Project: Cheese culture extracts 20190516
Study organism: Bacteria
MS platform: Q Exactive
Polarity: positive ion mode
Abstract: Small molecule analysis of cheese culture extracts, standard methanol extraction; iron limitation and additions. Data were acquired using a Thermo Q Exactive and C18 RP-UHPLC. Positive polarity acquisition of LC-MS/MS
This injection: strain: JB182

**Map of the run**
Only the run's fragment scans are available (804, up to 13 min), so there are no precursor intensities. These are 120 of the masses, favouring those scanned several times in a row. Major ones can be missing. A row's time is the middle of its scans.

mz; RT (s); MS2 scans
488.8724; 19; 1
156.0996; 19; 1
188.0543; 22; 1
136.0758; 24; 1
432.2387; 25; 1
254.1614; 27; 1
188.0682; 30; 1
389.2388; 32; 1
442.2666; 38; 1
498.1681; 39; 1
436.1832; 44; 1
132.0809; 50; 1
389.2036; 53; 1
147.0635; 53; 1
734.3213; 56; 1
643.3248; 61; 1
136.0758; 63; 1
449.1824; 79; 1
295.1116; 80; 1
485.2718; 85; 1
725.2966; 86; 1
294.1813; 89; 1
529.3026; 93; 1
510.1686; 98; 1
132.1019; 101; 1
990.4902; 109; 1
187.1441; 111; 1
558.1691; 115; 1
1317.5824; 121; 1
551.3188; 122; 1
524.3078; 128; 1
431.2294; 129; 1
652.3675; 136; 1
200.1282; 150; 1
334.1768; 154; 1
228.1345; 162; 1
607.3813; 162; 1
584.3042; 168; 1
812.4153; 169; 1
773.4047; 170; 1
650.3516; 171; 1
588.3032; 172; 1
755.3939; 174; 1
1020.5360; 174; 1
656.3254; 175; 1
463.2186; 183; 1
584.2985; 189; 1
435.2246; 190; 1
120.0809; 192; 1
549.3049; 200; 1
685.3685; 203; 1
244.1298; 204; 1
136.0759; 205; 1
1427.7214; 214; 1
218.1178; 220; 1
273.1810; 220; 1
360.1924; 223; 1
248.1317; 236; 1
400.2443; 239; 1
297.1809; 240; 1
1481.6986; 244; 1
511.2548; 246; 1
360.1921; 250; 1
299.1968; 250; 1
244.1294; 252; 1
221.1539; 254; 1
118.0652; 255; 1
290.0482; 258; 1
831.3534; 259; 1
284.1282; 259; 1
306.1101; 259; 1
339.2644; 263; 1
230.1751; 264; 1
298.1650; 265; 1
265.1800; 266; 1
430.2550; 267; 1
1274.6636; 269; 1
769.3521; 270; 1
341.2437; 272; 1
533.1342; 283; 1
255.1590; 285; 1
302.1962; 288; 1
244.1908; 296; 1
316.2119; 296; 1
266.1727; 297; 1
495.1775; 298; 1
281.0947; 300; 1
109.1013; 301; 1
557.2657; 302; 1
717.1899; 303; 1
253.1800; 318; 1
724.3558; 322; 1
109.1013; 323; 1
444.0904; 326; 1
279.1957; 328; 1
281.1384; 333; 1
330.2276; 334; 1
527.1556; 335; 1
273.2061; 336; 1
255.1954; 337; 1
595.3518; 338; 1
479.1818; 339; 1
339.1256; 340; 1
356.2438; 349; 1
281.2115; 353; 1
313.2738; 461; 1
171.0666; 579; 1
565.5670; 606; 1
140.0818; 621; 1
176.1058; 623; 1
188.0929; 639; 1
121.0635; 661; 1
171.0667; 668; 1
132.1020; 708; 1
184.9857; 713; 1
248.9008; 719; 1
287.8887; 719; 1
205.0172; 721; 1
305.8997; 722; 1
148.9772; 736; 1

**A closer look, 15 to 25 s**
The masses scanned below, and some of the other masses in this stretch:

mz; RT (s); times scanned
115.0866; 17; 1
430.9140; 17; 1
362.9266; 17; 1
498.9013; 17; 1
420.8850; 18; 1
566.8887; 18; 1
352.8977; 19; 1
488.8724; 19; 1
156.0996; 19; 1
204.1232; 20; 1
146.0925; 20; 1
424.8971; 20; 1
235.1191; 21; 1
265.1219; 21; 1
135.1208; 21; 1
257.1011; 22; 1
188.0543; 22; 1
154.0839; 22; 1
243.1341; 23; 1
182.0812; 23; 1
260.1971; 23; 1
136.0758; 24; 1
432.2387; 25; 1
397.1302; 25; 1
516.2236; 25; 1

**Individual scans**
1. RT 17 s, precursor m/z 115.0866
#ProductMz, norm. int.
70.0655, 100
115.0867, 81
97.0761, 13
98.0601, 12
Composition C5H11N2O+; not identified further.
Ranked candidates:
3-aminopiperidin-2-one, NC1CCCNC1=O as [M+H]+, p=0.38
Ornithine, NCCCC(N)C(=O)O as [M+H-H2O]+, p=0.25
none of these, p=0.37
Annotated peaks:
70.0655 = C4H8N+
97.0761 = C5H9N2+
98.0601 = C5H8NO+
115.0867 = C5H11N2O+ precursor

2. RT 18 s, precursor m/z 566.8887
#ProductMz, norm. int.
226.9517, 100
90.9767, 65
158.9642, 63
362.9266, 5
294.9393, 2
Reads as salt cluster ion.

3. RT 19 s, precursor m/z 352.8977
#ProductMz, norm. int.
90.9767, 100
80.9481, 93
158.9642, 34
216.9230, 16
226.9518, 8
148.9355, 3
Reads as inorganic or metal-containing ion.

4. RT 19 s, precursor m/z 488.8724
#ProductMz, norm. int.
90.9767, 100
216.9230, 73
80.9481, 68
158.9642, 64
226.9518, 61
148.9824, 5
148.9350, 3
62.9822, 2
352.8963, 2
Reads as inorganic or metal-containing ion.

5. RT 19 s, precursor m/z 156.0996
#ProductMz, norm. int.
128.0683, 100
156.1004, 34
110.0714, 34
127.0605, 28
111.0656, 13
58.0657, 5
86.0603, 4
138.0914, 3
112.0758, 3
Ion C6H15NNaO2+, likely [M+Na]+ of C6H15NO2; structure open. This ion alone may not settle the call.
Annotated peaks:
58.0657 = C3H8N+
128.0683 = C4H11NNaO2+
156.1004 = C6H15NNaO2+ precursor

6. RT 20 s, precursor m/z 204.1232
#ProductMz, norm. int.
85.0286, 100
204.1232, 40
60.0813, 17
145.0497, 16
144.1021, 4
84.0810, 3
Composition C9H18NO4+; not identified further.
Annotated peaks:
60.0813 = C3H10N+
85.0286 = C4H5O2+
145.0497 = C6H9O4+
204.1232 = C9H18NO4+ precursor

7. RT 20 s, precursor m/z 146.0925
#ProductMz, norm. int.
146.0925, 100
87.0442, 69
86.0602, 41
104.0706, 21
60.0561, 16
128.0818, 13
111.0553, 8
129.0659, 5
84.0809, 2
4-guanidinobutanoic acid, C5H11N3O2, [M+H]+, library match (level 2). SMILES NC(N)=NCCCC(=O)O.
Annotated peaks:
86.0602 = C4H8NO+
87.0442 = C4H7O2+ (*CCCC(=O)O)
104.0706 = C4H10NO2+
111.0553 = C5H7N2O+
128.0818 = C5H10N3O+
129.0659 = C5H9N2O2+
146.0925 = C5H12N3O2+ precursor

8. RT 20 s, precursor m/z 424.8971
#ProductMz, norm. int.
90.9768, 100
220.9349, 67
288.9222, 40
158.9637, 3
Reads as inorganic or metal-containing ion. A better scan would help confirm this.

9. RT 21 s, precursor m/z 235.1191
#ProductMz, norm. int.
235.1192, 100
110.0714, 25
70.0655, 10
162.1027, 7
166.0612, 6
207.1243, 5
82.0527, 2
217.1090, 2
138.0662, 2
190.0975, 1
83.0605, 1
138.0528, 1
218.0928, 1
Cyclo(his-pro), C11H14N4O2, [M+H]+, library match (level 2). SMILES O=C1NC(Cc2cnc[nH]2)C(=O)N2CCCC12.
Annotated peaks:
70.0655 = C4H8N+
110.0714 = C5H8N3+
138.0662 = C6H8N3O+
162.1027 = C9H12N3+
166.0612 = C7H8N3O2+
190.0975 = C10H12N3O+
207.1243 = C10H15N4O+
217.1090 = C11H13N4O+
235.1192 = C11H15N4O2+ precursor

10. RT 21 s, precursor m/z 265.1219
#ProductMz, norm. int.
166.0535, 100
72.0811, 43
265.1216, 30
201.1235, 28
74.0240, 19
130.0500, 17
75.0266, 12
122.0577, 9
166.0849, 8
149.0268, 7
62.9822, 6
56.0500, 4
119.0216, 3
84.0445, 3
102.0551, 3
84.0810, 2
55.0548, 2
[M+H]+ of C10H20N2O4S; a weak lead is CC(C)C(N)C(=O)NC(CC[S+](C)[O-])C(=O)O or something close to it.
Annotated peaks:
56.0500 = C3H6N+
72.0811 = C4H10N+
74.0240 = C2H4NO2+
75.0266 = C3H7S+
130.0500 = C5H8NO3+
149.0268 = C5H9O3S+
166.0535 = C5H12NO3S+
201.1235 = C9H17N2O3+
265.1216 = C10H21N2O4S+ precursor

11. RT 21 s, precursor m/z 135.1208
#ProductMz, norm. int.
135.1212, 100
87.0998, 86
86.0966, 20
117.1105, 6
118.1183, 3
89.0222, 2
Composition C6H16NO2+; not identified further. What was isolated is the M+1 isotope of that ion.

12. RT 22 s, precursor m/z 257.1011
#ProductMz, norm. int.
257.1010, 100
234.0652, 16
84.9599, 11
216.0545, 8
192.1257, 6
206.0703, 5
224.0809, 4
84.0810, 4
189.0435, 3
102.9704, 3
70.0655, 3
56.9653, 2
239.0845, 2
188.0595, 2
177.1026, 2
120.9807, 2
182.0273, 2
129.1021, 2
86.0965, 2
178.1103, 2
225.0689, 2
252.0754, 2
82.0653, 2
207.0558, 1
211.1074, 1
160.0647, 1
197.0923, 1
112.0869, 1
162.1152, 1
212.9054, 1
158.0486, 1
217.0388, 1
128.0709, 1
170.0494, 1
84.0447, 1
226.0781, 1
Comes out with scan 9, and together they fit one molecule, C11H14N4O2, as [M+H]+ there and [M+Na]+ here. That would make the ion C11H14N4NaO2+.

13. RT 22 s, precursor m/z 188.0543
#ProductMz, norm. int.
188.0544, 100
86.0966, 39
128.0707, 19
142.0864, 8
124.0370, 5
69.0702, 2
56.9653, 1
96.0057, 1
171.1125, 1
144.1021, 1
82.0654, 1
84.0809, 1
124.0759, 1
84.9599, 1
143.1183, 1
Composition C6H7N5NaO+; not identified further. This ion alone may not settle the call.

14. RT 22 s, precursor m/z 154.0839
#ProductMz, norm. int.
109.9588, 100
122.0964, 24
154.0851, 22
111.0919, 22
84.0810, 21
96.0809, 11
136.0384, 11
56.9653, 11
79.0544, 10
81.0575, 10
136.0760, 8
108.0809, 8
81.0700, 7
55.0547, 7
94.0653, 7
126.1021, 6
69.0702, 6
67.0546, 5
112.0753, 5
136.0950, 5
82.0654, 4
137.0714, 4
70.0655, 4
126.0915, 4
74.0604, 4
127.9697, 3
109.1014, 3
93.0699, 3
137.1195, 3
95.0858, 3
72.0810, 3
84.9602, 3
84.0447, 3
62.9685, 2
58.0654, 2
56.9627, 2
Composition C6H13NNaO2+; not identified further. This ion alone may not settle the call.

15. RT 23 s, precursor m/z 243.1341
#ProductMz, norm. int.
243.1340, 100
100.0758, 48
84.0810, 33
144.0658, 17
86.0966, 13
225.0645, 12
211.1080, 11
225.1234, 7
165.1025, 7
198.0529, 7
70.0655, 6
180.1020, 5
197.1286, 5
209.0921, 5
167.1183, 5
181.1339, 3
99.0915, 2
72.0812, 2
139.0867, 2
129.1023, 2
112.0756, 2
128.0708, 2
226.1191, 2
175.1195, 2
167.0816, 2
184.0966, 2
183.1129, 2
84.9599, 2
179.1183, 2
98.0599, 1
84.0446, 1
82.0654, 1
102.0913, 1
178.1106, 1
Composition C11H19N2O4+; not identified further.
Ranked candidates for C11H20N2O5 [M+H-H2O]+:
2-(5-aminopentanoylamino)hexanedioic acid, NCCCCC(=O)NC(CCCC(=O)O)C(=O)O, p=0.25
none of these, p=0.75
Annotated peaks:
70.0655 = C4H8N+
72.0812 = C4H10N+
84.0810 = C5H10N+
86.0966 = C5H12N+
99.0915 = C5H11N2+
100.0758 = C5H10NO+
112.0756 = C6H10NO+
128.0708 = C6H10NO2+
129.1023 = C6H13N2O+
139.0867 = C7H11N2O+
144.0658 = C6H10NO3+
165.1025 = C9H13N2O+
167.0816 = C8H11N2O2+
167.1183 = C9H15N2O+
180.1020 = C10H14NO2+
181.1339 = C10H17N2O+
197.1286 = C10H17N2O2+
209.0921 = C10H13N2O3+
211.1080 = C10H15N2O3+
225.1234 = C11H17N2O3+
243.1340 = C11H19N2O4+ precursor

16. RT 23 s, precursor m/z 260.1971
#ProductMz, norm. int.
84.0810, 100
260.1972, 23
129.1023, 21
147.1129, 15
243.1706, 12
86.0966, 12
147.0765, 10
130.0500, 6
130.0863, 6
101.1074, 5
[M+H]+ of C12H25N3O3: H-Lys-Leu-OH, CC(C)CC(NC(=O)C(N)CCCCN)C(=O)O, or an isomer much like it.
Ranked candidates for C12H25N3O3 [M+H]+:
H-Lys-Leu-OH, CC(C)CC(NC(=O)C(N)CCCCN)C(=O)O, p=0.47
Lysyl-Isoleucine, CCC(C)C(NC(=O)C(N)CCCCN)C(=O)O, p=0.04
none of these, p=0.49
Annotated peaks:
84.0810 = C5H10N+
86.0966 = C5H12N+
101.1074 = C5H13N2+
129.1023 = C6H13N2O+
130.0500 = C5H8NO3+
130.0863 = C6H12NO2+
147.0765 = C5H11N2O3+
147.1129 = C6H15N2O2+
243.1706 = C12H23N2O3+
260.1972 = C12H26N3O3+ precursor

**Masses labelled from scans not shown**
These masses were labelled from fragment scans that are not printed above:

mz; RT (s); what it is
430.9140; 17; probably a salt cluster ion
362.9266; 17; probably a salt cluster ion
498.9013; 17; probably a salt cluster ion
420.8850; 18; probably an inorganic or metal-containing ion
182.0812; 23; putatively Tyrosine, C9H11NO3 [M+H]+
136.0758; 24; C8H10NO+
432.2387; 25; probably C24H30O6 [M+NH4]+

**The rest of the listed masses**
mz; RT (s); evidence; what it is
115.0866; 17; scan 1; C5H11N2O+
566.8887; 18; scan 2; probably a salt cluster ion
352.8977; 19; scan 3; probably an inorganic or metal-containing ion
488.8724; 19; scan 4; probably an inorganic or metal-containing ion
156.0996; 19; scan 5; probably C6H15NO2 [M+Na]+
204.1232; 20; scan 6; C9H18NO4+
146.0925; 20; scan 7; putatively 4-guanidinobutanoic acid, C5H11N3O2 [M+H]+
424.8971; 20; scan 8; probably an inorganic or metal-containing ion
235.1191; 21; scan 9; putatively Cyclo(his-pro), C11H14N4O2 [M+H]+
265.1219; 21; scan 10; tentatively CC(C)C(N)C(=O)NC(CC[S+](C)[O-])C(=O)O or an isomer, C10H20N2O4S [M+H]+
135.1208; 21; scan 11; perhaps an isotope peak of C6H16NO2+
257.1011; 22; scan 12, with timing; probably [M+Na]+ of the molecule that gives 235.1191 (putatively Cyclo(his-pro))
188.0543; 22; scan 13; probably C6H7N5NaO+
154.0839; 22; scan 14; probably C6H13NNaO2+
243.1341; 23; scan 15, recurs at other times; C11H19N2O4+ (perhaps background, or a peak's tail)
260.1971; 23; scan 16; H-Lys-Leu-OH or an isomer, C12H25N3O3 [M+H]+
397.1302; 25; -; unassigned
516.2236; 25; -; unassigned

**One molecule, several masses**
- At 21 s, 2 masses probably come from one molecule, putatively Cyclo(his-pro) (C11H14N4O2): 235.1191 [M+H]+ and 257.1011 [M+Na]+.